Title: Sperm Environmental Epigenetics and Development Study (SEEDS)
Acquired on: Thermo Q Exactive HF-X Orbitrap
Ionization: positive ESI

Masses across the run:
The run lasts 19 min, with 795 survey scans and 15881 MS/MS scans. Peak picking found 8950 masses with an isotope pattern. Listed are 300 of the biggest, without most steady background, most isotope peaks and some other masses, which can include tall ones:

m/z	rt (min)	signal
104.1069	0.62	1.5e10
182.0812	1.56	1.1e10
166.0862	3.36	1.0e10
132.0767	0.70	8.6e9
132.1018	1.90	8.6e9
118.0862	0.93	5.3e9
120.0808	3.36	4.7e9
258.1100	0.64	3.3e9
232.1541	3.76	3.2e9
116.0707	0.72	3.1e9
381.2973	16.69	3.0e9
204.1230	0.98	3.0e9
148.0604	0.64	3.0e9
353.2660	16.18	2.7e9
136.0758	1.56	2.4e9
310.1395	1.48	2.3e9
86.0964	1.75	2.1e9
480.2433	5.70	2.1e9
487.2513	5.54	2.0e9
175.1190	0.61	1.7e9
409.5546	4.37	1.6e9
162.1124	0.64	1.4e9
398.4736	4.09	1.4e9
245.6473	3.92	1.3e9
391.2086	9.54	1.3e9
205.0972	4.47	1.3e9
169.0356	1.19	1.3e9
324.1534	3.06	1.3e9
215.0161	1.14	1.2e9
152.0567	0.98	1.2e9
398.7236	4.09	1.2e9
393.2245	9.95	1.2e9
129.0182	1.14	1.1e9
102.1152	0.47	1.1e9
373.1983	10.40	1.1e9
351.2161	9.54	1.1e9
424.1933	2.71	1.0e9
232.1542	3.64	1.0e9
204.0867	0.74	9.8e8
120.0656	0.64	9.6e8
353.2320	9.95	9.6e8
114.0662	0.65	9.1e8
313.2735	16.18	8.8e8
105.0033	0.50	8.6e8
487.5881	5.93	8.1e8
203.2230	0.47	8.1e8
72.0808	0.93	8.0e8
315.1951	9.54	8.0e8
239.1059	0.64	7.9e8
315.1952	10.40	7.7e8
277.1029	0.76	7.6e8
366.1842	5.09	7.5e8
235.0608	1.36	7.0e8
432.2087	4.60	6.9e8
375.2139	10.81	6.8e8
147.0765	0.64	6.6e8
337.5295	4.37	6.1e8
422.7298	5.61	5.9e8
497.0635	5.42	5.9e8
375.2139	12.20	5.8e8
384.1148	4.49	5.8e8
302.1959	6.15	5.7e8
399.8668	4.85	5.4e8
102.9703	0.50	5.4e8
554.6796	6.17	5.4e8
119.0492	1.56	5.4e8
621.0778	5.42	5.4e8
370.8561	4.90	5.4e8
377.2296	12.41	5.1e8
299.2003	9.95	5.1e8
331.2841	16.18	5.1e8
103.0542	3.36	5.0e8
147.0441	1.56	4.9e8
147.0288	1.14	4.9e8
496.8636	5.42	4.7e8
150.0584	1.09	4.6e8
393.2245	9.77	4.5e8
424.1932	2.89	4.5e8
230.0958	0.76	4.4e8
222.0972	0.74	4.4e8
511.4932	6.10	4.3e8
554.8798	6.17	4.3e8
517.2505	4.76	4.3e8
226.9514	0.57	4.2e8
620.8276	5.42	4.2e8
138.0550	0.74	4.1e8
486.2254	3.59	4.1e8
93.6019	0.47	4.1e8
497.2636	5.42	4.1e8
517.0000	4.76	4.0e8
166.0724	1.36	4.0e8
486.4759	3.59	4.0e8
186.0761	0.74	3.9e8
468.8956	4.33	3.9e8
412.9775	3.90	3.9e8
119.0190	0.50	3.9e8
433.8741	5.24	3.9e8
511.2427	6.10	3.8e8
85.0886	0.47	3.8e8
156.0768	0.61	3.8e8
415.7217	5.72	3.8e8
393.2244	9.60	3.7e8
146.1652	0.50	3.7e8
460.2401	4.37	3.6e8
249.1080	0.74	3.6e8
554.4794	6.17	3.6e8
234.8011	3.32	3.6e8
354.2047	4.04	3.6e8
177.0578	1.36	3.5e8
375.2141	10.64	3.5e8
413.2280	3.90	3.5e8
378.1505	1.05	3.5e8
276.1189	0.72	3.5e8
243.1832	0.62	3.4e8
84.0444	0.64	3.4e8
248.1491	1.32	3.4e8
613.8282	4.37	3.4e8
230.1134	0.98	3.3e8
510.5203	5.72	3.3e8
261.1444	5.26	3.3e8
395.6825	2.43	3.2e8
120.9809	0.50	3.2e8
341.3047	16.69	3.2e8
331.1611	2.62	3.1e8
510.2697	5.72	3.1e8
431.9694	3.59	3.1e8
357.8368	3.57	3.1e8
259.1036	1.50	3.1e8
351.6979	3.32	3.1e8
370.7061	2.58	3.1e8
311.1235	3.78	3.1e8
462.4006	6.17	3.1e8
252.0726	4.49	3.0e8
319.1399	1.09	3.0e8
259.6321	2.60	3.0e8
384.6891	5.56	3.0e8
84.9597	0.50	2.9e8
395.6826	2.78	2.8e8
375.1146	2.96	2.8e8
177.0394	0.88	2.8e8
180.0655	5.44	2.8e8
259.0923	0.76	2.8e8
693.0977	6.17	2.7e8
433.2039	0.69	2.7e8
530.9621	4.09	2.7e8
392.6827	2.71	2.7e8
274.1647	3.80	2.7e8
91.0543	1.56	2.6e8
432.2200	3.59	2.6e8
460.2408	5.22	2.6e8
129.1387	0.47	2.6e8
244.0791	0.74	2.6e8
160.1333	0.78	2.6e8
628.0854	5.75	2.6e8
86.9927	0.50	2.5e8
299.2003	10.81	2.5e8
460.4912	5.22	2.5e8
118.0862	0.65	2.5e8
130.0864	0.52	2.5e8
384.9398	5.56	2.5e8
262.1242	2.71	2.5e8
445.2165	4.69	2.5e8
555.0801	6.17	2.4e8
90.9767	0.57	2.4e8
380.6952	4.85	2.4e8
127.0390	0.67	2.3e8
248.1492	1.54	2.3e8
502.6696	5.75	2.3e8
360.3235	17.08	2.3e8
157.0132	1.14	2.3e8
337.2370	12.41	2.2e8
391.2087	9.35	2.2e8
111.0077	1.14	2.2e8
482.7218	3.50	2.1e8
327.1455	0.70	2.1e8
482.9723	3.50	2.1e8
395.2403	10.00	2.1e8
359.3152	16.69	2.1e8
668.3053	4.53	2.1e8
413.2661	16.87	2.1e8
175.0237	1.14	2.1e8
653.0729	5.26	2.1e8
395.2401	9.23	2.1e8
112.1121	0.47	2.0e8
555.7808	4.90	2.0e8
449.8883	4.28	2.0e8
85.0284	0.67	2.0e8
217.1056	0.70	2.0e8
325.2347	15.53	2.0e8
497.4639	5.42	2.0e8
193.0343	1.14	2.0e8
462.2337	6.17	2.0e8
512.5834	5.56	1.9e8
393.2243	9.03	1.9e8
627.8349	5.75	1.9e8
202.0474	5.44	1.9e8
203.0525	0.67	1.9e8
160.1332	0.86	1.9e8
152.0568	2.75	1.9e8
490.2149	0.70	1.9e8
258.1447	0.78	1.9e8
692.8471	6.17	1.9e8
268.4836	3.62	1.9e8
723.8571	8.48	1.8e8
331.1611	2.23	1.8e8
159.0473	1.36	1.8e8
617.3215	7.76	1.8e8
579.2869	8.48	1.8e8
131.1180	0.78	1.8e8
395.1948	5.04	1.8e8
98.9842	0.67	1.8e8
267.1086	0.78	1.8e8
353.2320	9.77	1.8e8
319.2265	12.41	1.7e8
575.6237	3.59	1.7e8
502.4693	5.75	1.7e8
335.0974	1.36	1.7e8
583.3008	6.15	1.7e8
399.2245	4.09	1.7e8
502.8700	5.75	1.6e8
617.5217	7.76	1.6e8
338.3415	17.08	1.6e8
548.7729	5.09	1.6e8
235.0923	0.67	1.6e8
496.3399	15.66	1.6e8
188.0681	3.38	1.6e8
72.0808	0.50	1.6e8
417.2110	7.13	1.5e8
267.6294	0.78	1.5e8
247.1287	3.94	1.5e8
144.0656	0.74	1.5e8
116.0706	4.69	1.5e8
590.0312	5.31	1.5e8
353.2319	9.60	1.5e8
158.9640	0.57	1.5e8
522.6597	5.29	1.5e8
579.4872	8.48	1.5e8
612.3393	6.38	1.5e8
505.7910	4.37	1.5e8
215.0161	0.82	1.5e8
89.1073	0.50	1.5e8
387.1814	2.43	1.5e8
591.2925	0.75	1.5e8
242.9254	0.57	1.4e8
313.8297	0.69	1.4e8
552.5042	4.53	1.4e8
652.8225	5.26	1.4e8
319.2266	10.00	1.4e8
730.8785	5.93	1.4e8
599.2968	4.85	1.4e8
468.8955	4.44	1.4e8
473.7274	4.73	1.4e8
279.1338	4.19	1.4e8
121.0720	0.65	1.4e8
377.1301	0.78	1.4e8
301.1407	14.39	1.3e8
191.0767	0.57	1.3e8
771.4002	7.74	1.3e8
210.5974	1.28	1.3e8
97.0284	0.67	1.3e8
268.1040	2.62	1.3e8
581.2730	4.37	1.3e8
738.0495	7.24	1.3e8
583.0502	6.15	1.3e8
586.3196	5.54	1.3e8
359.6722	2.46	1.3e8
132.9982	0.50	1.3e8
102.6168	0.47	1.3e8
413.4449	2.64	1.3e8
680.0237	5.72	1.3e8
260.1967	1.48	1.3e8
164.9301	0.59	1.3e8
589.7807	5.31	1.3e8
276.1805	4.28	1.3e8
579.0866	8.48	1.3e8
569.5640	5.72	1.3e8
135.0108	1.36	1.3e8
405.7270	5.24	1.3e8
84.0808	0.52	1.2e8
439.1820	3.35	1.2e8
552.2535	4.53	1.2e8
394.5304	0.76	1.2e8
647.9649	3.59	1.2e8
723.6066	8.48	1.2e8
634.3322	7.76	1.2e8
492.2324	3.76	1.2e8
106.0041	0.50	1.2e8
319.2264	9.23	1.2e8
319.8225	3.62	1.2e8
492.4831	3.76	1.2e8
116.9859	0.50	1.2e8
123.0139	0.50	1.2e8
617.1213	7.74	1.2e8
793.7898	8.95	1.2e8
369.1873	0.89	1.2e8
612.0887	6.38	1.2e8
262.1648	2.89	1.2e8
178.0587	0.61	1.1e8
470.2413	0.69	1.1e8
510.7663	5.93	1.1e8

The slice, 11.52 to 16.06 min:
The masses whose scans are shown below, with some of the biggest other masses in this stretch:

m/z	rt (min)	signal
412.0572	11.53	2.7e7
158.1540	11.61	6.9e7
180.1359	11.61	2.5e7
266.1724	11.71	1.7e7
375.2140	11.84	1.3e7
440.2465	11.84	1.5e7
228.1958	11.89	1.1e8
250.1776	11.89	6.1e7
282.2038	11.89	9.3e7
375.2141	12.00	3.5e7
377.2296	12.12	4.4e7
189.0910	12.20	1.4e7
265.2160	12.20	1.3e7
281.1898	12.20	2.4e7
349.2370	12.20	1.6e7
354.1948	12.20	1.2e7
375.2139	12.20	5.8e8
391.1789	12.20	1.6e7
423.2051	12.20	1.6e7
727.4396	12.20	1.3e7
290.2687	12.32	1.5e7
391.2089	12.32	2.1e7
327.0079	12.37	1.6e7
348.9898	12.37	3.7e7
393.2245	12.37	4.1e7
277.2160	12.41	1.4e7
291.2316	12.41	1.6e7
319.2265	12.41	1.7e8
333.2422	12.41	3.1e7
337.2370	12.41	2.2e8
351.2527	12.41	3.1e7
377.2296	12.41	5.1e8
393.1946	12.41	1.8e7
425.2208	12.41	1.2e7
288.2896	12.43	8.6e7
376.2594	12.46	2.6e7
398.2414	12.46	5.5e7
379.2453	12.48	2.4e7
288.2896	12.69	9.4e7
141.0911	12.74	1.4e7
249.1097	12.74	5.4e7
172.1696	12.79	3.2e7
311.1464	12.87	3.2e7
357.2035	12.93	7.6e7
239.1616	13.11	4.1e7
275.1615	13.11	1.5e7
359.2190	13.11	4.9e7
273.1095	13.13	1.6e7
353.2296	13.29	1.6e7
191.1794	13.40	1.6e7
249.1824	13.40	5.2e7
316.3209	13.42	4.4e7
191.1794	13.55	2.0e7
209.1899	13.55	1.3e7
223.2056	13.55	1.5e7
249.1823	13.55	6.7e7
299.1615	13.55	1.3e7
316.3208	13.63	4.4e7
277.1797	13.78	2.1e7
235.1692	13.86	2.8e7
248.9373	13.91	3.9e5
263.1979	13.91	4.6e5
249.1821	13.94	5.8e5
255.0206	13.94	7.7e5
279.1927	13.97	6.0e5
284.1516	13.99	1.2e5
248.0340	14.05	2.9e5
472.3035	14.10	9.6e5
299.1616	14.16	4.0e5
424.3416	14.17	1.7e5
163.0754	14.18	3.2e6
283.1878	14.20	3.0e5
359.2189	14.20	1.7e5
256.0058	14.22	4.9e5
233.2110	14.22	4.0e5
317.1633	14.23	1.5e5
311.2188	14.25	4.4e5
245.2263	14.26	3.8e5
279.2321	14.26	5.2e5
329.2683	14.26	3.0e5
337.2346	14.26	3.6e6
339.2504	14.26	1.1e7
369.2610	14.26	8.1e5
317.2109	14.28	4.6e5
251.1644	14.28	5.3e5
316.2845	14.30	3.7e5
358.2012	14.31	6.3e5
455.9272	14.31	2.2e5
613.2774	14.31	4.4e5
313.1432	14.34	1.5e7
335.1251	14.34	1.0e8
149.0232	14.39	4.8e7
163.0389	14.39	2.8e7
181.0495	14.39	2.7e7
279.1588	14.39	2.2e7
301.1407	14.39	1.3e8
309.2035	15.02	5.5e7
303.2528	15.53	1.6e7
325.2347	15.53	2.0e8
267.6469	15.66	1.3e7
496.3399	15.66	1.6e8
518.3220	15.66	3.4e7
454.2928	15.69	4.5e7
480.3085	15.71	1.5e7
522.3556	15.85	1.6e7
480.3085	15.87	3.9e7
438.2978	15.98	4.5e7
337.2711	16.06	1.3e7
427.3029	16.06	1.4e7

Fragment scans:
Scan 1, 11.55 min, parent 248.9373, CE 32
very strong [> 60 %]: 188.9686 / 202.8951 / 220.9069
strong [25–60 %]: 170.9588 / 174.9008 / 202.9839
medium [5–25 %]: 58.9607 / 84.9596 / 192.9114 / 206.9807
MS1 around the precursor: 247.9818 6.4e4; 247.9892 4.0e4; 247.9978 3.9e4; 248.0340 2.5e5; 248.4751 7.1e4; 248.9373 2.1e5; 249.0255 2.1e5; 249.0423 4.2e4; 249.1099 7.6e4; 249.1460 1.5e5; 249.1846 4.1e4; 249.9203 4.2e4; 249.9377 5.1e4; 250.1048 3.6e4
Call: Likely inorganic or metal-containing ion. The spectrum may be mixed.

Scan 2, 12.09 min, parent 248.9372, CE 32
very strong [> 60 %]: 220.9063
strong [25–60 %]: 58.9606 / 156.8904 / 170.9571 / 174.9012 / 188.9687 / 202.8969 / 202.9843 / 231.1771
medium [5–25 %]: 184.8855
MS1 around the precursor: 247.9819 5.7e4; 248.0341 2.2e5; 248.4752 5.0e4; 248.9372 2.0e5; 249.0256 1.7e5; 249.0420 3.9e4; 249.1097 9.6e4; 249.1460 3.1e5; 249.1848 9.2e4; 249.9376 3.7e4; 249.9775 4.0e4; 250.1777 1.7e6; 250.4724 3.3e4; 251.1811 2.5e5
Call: Likely inorganic or metal-containing ion. The spectrum may be mixed.

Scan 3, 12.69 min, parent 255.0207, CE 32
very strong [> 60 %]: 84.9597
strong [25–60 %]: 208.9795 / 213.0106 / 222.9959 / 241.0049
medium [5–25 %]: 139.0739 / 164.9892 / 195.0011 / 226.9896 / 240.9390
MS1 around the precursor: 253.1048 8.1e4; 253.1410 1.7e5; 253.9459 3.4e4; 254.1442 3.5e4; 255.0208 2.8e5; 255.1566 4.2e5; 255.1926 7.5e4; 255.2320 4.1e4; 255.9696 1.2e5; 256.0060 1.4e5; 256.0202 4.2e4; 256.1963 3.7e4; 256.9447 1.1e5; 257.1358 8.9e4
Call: Reads as calcium adduct ion (CaC6H15O6S+). The spectrum may be mixed.

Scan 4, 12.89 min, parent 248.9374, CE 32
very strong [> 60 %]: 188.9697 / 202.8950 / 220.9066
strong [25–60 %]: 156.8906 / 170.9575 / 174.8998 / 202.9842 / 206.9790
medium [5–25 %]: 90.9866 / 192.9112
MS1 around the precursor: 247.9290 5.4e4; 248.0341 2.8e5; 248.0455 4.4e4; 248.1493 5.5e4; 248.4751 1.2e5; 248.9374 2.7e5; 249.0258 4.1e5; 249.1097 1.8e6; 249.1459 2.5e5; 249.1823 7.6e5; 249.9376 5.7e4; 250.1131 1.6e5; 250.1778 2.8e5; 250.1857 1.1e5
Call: Likely inorganic or metal-containing ion. The spectrum may be mixed.

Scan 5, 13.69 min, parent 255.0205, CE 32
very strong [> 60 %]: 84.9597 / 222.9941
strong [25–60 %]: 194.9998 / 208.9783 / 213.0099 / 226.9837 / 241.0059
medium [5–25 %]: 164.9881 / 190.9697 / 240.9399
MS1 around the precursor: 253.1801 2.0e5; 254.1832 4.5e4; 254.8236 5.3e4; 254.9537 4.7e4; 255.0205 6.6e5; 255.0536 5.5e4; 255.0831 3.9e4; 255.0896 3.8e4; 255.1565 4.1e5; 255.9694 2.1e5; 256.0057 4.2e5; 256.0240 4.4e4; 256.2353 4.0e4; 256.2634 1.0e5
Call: Reads as calcium adduct ion (CaC6H15O6S+).

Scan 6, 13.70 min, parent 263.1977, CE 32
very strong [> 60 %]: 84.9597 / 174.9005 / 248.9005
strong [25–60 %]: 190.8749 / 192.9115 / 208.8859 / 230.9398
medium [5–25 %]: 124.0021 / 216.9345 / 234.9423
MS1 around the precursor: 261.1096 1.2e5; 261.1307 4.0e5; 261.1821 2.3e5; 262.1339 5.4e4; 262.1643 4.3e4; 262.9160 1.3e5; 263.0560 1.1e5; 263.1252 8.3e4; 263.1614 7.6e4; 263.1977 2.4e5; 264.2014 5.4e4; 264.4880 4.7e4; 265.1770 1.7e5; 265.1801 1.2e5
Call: Likely inorganic or metal-containing ion. The spectrum may be mixed.

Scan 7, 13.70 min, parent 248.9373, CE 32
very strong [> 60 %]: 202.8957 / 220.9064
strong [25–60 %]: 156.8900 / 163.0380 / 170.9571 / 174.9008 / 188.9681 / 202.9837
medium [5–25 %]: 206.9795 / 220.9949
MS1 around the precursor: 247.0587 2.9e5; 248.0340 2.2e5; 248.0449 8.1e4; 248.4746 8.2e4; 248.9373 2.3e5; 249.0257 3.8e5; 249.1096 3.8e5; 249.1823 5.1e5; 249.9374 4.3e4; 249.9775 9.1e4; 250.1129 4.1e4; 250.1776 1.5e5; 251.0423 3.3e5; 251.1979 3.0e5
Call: Likely inorganic or metal-containing ion. The spectrum may be mixed.

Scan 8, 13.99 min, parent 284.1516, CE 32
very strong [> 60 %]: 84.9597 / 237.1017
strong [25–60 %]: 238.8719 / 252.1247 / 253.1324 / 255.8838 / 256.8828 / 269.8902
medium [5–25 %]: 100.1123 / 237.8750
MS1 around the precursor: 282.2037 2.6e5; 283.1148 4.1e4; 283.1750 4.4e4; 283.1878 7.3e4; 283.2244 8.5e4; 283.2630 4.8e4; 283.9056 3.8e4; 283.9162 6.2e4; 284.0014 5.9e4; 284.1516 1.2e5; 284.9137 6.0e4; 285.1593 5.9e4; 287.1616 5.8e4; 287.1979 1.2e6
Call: Mass differences fit CH4O to 252.1247. Low-mass fragments fit 100.1123 C6H14N+. Formula: undetermined. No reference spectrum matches. The spectrum may be mixed.

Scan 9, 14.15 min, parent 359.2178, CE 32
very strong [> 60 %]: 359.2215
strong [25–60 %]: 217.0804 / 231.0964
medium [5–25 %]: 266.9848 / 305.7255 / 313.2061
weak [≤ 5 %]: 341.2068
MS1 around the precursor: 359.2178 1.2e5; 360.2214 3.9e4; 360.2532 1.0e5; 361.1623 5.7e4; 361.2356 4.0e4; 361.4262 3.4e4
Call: Tentative composition C20H32NaO4+. A better scan would help confirm this.

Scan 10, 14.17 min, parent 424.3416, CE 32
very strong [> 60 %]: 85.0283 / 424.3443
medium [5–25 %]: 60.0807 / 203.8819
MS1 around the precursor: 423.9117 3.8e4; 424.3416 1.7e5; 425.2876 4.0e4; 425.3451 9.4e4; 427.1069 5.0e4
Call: Tentative composition C25H46NO4+.
Fragment ions: 60.0807 C3H10N+ | 85.0283 C4H5O2+ | 424.3443 C25H46NO4+ (precursor)

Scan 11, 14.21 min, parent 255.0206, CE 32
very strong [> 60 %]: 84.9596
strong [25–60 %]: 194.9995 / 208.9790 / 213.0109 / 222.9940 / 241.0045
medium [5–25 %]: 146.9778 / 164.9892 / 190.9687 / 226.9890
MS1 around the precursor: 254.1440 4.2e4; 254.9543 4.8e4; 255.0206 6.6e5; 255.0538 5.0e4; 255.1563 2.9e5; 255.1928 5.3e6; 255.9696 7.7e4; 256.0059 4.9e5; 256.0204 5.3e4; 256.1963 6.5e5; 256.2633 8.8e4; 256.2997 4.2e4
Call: Reads as calcium adduct ion (CaC6H15O6S+). The spectrum may be mixed.

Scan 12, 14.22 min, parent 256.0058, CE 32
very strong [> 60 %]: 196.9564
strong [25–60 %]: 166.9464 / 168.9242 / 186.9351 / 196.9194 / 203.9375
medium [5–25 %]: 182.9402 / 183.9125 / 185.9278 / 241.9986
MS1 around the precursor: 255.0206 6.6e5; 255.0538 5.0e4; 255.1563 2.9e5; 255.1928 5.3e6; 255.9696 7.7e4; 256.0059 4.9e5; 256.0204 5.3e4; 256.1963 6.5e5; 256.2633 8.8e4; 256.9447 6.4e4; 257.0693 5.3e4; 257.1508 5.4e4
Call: Likely inorganic or metal-containing ion. The spectrum may be mixed.

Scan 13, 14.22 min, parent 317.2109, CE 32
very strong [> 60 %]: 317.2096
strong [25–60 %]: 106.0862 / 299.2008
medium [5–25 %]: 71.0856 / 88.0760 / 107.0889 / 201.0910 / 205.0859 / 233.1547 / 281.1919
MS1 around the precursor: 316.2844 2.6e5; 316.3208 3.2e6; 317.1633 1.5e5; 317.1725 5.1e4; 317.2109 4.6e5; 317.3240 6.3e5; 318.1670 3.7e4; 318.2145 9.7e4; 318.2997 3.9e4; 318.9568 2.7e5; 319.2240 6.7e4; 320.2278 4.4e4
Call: Mass differences fit H2O to 299.2008. Low-mass fragments fit 106.0862 C4H12NO2+, 88.0760 C4H10NO+, 71.0856 C5H11+. Formula: undetermined. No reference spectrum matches. The spectrum may be mixed.

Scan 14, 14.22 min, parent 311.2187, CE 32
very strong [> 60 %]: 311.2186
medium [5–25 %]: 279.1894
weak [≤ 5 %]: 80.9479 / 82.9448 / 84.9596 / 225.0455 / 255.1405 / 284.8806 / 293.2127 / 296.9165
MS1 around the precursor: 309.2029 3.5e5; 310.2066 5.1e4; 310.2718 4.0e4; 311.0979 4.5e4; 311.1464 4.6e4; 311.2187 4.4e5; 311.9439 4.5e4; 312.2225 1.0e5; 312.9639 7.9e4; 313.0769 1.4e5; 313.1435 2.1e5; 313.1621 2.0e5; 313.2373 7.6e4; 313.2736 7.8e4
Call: Tentative composition C16H32NaO4+. A better scan would help confirm this.

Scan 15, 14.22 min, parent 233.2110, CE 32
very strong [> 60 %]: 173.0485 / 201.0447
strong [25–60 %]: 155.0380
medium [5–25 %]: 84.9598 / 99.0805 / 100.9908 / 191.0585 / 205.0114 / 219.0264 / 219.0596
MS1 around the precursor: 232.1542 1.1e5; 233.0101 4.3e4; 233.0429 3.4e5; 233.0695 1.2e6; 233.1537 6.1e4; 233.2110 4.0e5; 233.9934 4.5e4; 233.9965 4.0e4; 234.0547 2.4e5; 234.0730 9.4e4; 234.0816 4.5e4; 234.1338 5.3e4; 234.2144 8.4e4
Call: Tentative composition C13H29O3+. This spectrum alone may not be enough to confirm it. Some main peaks are unassigned, so the spectrum may be mixed. The spectrum may be mixed.

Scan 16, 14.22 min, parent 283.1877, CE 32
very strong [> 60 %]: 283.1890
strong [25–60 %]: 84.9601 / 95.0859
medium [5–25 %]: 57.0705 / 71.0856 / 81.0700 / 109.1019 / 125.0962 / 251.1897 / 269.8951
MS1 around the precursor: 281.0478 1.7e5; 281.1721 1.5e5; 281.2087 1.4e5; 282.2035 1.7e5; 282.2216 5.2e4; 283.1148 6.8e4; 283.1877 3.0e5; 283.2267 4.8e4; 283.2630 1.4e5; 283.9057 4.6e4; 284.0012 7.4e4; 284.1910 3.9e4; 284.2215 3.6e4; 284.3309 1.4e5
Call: Low-mass fragments fit 81.0700 C6H9+, 71.0856 C5H11+, 57.0705 C4H9+. Formula: undetermined. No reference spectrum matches.

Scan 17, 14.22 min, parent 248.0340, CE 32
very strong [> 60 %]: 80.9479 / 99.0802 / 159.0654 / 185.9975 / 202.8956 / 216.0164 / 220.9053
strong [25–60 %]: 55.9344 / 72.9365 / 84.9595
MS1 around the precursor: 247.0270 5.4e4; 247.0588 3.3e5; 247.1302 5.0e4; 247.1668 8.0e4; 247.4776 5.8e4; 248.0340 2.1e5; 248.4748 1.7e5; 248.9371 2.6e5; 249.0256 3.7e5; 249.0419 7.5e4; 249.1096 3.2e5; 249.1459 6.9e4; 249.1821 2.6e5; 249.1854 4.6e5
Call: Likely inorganic or metal-containing ion. The spectrum may be mixed.

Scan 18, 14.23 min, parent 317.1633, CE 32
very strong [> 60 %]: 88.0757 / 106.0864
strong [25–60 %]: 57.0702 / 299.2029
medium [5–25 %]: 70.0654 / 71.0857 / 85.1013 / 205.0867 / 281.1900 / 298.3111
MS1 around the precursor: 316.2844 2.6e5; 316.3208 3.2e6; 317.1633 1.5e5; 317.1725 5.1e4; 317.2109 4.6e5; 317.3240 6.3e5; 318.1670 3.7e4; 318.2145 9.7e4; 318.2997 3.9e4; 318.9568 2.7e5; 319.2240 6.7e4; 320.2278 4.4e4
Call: Low-mass fragments fit 106.0864 C4H12NO2+, 88.0757 C4H10NO+, 85.1013 C6H13+, 71.0857 C5H11+, 70.0654 C4H8N+, 57.0702 C4H9+. Possible markers: 70.0654 (proline immonium). Formula: undetermined. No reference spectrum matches. The spectrum may be mixed.

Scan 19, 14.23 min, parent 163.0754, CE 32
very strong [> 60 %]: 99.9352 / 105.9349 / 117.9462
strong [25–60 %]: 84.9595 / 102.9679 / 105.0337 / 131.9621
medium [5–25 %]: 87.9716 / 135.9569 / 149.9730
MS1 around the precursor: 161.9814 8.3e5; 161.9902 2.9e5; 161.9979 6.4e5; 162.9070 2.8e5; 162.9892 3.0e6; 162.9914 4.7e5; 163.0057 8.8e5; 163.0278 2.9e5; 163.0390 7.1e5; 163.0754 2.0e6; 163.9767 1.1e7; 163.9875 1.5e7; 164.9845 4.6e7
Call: Ion formula C10H11O2+; adduct and structure open. Possibly formed in the source. Some main peaks are unassigned, so the spectrum may be mixed. The spectrum may be mixed.

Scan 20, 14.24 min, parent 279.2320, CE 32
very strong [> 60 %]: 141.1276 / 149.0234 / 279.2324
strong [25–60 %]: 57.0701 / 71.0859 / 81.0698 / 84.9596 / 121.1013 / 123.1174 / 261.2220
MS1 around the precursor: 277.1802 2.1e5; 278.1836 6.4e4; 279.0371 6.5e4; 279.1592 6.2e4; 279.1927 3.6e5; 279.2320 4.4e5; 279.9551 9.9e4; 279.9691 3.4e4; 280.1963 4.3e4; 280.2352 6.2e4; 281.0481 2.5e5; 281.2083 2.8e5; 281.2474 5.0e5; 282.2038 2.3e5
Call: Tentative composition C18H31O2+. The spectrum may be mixed.
Fragment ions: 57.0701 C4H9+ | 71.0859 C5H11+ | 81.0698 C6H9+ (loss of C12H22O2) | 121.1013 C9H13+ (loss of C9H18O2) | 123.1174 C9H15+ (loss of C9H16O2) | 141.1276 C9H17O+ (loss of C9H14O) | 261.2220 C18H29O+ (loss of H2O) | 279.2324 C18H31O2+ (precursor)

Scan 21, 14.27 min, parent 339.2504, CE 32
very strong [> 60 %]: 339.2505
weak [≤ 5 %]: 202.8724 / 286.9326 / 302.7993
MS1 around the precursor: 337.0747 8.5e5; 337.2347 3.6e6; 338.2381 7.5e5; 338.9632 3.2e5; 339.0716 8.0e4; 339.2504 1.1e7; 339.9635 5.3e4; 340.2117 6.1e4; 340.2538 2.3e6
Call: Tentative composition C18H36NaO4+.

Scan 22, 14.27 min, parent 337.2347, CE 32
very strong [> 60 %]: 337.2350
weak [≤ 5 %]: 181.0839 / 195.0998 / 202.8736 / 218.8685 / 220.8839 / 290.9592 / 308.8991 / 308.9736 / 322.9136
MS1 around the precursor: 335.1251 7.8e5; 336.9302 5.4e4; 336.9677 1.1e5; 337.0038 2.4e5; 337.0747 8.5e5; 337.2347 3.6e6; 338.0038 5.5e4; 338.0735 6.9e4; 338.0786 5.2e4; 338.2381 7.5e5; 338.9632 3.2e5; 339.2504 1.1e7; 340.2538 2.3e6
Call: Ion formula C18H34NaO4+; adduct and structure open. This ion alone may not settle the call.

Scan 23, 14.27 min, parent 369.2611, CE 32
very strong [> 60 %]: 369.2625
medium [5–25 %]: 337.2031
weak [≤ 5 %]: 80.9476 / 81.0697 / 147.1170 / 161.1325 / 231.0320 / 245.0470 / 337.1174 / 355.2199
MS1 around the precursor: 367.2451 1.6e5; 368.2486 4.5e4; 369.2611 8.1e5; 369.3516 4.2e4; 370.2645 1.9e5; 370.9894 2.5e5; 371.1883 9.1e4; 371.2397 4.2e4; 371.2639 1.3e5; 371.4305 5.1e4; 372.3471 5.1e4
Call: Low-mass fragments fit 161.1325 C12H17+, 147.1170 C11H15+, 81.0697 C6H9+. Formula: undetermined. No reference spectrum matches.

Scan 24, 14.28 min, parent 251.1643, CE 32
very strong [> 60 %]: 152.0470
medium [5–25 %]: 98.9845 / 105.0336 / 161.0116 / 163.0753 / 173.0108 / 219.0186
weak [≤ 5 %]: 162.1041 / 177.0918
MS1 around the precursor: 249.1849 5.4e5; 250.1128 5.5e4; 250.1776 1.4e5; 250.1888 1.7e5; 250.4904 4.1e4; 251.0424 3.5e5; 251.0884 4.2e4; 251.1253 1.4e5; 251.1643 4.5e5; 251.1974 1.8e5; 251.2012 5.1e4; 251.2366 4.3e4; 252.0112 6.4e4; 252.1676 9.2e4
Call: Tentative composition C15H23O3+. The spectrum may be mixed.
Fragment ions: 105.0336 C7H5O+ (loss of C8H18O2) | 152.0470 C8H8O3+• | 163.0753 C10H11O2+ (loss of C5H12O) | 177.0918 C11H13O2+ (loss of C4H10O)

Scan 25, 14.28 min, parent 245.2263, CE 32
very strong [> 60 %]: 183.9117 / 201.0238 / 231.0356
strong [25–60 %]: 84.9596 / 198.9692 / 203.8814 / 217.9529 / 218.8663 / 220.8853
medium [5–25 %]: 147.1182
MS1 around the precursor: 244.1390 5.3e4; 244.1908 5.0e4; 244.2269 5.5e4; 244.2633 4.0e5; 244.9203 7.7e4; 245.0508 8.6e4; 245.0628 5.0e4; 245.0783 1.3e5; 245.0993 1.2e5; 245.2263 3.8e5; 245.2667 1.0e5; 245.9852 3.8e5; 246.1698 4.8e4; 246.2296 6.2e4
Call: Formula: undetermined. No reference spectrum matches. The spectrum may be mixed.

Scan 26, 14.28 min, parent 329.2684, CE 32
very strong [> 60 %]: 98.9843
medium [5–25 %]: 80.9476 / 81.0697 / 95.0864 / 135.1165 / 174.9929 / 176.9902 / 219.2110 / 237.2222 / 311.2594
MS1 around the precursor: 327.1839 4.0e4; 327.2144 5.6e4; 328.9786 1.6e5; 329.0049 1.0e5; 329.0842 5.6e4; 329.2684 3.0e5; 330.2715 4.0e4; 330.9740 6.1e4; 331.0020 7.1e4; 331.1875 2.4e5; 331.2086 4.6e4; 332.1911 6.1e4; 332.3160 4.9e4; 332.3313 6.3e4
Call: Tentative composition C19H37O4+. Some main peaks are unassigned, so the spectrum may be mixed. The spectrum may be mixed.

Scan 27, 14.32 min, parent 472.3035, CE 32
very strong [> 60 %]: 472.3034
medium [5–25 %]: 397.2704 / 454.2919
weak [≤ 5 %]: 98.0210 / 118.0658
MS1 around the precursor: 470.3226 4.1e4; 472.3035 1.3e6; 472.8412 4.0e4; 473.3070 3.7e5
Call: [M+Na]+ of C26H43NO5; best candidate, uncertain: glycodeoxycholic acid, CC(CCC(=O)NCC(=O)O)C1CCC2C3CCC4CC(O)CCC4(C)C3CC(O)C12C.
Chance of each structure for C26H43NO5 [M+Na]+: glycodeoxycholic acid, CC(CCC(=O)NCC(=O)O)C1CCC2C3CCC4CC(O)CCC4(C)C3CC(O)C12C 0.51 | CC(CCC(=O)NCC(=O)O)C1CCC2C3C(O)CC4CCCCC4(C)C3CC(O)C12C (in silico) 0.05 | Glycohyodeoxycholic acid, CC(CCC(=O)NCC(=O)O)C1CCC2C3CC(O)C4CC(O)CCC4(C)C3CCC12C 0.04 | something else 0.40
Fragment ions: 98.0210 C2H5NNaO2+ | 118.0658 C8H8N+ | 397.2704 C24H38NaO3+ (loss of C2H5NO2) | 454.2919 C26H41NNaO4+ (loss of H2O) | 472.3034 C26H43NNaO5+ (precursor)

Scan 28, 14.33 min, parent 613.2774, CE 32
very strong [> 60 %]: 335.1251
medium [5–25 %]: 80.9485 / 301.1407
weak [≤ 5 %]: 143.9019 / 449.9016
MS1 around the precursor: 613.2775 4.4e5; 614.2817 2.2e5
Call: Tentative formulas, best first: C35H42NaO8+, score 0.19. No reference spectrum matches.

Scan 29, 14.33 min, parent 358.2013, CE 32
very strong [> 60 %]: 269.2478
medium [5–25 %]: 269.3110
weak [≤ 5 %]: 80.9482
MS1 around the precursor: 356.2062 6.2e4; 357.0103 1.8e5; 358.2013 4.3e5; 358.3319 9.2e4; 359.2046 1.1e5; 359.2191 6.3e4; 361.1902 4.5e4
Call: Tentative composition C21H28NO4+. Some main peaks are unassigned, so the spectrum may be mixed.

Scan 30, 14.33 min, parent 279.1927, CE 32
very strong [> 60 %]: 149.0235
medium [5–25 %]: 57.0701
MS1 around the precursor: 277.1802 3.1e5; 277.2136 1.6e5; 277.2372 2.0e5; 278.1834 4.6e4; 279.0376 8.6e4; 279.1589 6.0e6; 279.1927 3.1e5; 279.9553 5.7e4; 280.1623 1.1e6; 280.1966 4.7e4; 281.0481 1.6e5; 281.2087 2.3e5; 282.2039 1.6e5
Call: Ion formula C15H28NaO3+; adduct and structure open. This ion alone may not settle the call. The spectrum may be mixed.

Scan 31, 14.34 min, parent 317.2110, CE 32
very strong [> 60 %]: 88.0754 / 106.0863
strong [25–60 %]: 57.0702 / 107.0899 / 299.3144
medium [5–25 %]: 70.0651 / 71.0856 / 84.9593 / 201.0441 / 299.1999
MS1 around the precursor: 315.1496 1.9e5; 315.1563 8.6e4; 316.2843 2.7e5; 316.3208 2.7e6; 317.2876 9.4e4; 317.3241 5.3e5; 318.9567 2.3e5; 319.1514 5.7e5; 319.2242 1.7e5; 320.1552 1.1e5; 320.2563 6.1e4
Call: Mass differences fit H2O to 299.1999. Low-mass fragments fit 106.0863 C4H12NO2+, 88.0754 C4H10NO+, 71.0856 C5H11+, 70.0651 C4H8N+, 57.0702 C4H9+. Possible markers: 70.0651 (proline immonium). Formula: undetermined. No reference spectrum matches.

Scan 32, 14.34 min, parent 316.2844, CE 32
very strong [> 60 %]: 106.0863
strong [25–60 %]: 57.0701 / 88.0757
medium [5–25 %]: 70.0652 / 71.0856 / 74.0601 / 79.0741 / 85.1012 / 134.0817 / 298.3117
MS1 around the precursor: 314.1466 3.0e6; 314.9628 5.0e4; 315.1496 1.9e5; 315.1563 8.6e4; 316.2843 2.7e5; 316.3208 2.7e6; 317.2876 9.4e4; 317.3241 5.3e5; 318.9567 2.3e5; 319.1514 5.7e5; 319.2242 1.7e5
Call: C18H38NO3+; most likely C18H37NO3 as [M+H]+. No structure assigned. The spectrum may be mixed.
Chance of each structure for C18H37NO3 [M+H]+: N,N-bis(2-hydroxyethyl)tetradecanamide, CCCCCCCCCCCCCC(=O)N(CCO)CCO 0.25 | something else 0.75
Fragment ions: 57.0701 C4H9+ | 70.0652 C4H8N+ | 71.0856 C5H11+ | 74.0601 C3H8NO+ | 85.1012 C6H13+ | 88.0757 C4H10NO+ | 106.0863 C4H12NO2+ | 134.0817 C5H12NO3+ (loss of C13H26)

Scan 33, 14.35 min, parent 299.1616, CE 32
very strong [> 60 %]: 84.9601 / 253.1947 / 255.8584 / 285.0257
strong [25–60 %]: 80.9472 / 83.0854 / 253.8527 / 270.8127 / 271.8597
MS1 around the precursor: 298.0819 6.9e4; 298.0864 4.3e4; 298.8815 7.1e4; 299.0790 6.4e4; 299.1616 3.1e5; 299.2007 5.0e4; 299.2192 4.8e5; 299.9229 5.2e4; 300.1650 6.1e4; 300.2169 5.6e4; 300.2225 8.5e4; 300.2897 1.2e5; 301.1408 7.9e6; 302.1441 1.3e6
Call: Tentative composition C17H24NaO3+. This ion alone may not settle the call. The spectrum may be mixed.

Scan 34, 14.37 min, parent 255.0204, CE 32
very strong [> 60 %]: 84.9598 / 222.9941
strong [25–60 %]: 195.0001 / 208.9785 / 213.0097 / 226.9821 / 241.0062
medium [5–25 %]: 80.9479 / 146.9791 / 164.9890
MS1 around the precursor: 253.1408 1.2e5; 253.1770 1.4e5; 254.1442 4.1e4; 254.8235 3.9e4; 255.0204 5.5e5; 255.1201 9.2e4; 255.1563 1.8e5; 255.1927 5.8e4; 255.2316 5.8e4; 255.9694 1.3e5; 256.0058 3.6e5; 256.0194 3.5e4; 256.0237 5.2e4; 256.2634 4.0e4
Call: Reads as calcium adduct ion (CaC6H15O6S+).

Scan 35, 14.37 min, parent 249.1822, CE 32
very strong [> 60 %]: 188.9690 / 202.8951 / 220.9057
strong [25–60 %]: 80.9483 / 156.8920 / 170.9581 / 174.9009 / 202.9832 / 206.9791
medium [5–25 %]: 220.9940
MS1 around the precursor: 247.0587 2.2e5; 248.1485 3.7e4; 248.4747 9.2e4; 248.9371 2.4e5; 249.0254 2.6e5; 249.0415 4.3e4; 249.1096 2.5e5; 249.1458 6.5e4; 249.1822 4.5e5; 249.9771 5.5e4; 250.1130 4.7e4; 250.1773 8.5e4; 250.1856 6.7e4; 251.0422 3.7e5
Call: Likely inorganic or metal-containing ion. The spectrum may be mixed.

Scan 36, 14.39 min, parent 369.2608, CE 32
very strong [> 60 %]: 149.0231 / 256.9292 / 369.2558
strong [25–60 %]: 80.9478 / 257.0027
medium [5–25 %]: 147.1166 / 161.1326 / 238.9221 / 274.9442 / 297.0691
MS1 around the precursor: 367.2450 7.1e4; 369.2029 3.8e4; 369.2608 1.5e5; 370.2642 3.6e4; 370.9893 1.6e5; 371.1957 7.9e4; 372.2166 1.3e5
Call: Low-mass fragments fit 161.1326 C12H17+, 147.1166 C11H15+. Formula: undetermined. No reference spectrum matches.

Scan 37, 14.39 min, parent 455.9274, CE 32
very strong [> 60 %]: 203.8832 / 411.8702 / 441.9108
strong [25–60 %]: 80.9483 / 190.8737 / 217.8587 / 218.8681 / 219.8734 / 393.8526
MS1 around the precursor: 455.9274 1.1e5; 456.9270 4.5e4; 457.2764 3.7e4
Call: Likely inorganic or metal-containing ion.

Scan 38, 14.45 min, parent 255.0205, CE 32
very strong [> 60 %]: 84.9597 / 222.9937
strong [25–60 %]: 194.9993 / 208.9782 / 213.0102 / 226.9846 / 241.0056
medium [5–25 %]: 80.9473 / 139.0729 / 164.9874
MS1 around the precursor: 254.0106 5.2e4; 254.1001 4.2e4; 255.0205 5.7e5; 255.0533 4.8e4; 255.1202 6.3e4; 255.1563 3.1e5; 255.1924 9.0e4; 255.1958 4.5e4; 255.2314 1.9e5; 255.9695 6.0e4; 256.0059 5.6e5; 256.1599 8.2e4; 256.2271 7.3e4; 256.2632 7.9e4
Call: Reads as calcium adduct ion (CaC6H15O6S+). The spectrum may be mixed.

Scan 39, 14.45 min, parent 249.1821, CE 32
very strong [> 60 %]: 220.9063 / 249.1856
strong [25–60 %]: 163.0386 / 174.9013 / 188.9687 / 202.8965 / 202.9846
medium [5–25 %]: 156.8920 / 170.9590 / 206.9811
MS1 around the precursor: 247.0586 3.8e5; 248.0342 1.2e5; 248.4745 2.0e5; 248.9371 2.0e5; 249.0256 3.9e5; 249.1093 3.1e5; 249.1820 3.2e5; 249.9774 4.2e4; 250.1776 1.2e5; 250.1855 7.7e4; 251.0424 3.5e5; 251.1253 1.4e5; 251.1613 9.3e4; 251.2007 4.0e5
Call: Likely inorganic or metal-containing ion. The spectrum may be mixed.

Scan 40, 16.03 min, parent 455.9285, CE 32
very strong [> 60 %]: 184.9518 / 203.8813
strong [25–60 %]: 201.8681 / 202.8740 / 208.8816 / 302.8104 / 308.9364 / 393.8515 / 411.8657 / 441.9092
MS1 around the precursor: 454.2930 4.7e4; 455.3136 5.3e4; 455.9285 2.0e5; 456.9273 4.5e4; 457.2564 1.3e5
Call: Likely inorganic or metal-containing ion.

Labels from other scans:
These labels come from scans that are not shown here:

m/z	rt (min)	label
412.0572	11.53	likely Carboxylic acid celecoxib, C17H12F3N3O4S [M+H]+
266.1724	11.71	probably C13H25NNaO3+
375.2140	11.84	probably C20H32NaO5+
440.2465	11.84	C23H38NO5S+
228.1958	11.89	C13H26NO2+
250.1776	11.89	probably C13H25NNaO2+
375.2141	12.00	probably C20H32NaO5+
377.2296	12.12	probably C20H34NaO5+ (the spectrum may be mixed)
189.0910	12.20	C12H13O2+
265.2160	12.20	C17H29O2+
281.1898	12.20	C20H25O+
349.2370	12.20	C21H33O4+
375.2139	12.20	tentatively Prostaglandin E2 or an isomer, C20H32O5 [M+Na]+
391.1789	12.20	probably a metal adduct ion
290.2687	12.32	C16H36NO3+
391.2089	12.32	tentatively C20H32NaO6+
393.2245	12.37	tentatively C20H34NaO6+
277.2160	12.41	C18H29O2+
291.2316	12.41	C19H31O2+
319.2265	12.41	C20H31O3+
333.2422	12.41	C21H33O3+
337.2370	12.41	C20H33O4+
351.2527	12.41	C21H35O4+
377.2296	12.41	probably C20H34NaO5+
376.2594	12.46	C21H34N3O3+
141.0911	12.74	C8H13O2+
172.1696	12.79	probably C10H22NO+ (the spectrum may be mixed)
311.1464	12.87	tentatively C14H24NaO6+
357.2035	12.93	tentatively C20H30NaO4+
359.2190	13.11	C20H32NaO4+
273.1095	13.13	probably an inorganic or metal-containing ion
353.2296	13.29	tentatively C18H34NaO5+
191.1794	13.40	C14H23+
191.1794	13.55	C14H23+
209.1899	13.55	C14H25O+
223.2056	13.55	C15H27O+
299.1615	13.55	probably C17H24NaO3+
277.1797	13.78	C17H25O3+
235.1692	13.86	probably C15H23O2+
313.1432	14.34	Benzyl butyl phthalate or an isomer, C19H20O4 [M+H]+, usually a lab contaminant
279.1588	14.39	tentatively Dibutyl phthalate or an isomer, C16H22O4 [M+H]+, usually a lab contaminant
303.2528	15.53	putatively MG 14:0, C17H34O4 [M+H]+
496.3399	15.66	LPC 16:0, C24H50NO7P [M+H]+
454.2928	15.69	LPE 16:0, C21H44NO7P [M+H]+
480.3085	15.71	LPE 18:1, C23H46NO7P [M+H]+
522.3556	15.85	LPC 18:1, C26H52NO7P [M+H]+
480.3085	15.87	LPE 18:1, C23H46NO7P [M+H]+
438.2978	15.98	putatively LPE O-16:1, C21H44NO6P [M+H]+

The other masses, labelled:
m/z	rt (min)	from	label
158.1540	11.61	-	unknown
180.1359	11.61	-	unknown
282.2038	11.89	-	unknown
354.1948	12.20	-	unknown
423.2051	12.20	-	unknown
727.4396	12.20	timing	probably [2M+Na]+ of the molecule that gives 375.2139 (tentatively Prostaglandin E2 or an isomer)
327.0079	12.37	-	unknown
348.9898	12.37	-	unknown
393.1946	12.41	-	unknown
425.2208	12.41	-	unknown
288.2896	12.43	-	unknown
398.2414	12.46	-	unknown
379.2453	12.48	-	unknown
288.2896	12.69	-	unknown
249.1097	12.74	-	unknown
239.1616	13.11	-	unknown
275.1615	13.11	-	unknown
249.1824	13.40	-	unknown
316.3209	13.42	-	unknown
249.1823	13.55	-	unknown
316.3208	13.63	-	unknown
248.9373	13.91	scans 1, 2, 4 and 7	probably an inorganic or metal-containing ion
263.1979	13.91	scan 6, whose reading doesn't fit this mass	unknown
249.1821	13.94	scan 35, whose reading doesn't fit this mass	unknown
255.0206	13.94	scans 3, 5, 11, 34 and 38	probably a calcium adduct ion
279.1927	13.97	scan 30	probably C15H28NaO3+ (the spectrum may be mixed)
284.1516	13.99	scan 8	unknown
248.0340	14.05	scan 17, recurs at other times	probably an inorganic or metal-containing ion (perhaps background, or a peak's tail)
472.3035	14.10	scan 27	tentatively glycodeoxycholic acid, C26H43NO5 [M+Na]+
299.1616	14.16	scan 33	tentatively C17H24NaO3+ (the spectrum may be mixed)
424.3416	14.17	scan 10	tentatively C25H46NO4+
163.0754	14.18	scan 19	probably C10H11O2+ (the spectrum may be mixed)
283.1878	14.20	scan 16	unknown
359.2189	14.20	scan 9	tentatively C20H32NaO4+
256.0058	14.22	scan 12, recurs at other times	probably an inorganic or metal-containing ion (perhaps background, or a peak's tail)
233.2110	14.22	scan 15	tentatively C13H29O3+ (the spectrum may be mixed)
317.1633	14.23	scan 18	unknown
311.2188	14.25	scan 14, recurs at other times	tentatively C16H32NaO4+ (perhaps background, or a peak's tail)
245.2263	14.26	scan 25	unknown
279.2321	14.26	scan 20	tentatively C18H31O2+ (the spectrum may be mixed)
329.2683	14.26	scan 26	tentatively C19H37O4+ (the spectrum may be mixed)
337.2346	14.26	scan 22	probably C18H34NaO4+
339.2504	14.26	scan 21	tentatively C18H36NaO4+
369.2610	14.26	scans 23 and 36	unknown
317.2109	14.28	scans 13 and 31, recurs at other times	unknown (perhaps background, or a peak's tail)
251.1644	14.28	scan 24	tentatively C15H23O3+ (the spectrum may be mixed)
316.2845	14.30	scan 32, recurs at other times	probably C18H37NO3 [M+H]+ (the spectrum may be mixed) (perhaps background, or a peak's tail)
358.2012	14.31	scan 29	tentatively C21H28NO4+ (the spectrum may be mixed)
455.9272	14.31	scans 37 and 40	probably an inorganic or metal-containing ion
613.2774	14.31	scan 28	unknown
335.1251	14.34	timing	probably [M+Na]+ of the molecule that gives 313.1432 (Benzyl butyl phthalate or an isomer), usually a lab contaminant
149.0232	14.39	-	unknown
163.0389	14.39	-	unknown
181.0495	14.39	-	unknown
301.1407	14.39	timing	probably [M+Na]+ of the molecule that gives 279.1588 (tentatively Dibutyl phthalate or an isomer), usually a lab contaminant
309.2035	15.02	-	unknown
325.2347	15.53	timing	probably [M+Na]+ of the molecule that gives 303.2528 (putatively MG 14:0)
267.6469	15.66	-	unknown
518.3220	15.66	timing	probably [M+Na]+ of the molecule that gives 496.3399 (LPC 16:0)
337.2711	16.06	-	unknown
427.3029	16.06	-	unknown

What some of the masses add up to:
- At 12.20 min, 2 masses probably come from one molecule, tentatively Prostaglandin E2 or an isomer (C20H32O5): 375.2139 [M+Na]+ and 727.4396 [2M+Na]+.
- At 14.34 min, 2 masses probably come from one molecule, Benzyl butyl phthalate or an isomer (C19H20O4), usually a lab contaminant: 313.1432 [M+H]+ and 335.1251 [M+Na]+.
- At 14.39 min, 2 masses probably come from one molecule, tentatively Dibutyl phthalate or an isomer (C16H22O4), usually a lab contaminant: 279.1588 [M+H]+ and 301.1407 [M+Na]+.
- At 15.53 min, 2 masses probably come from one molecule, putatively MG 14:0 (C17H34O4): 303.2528 [M+H]+ and 325.2347 [M+Na]+.
- At 15.66 min, 2 masses probably come from one molecule, LPC 16:0 (C24H50NO7P): 496.3399 [M+H]+ and 518.3220 [M+Na]+.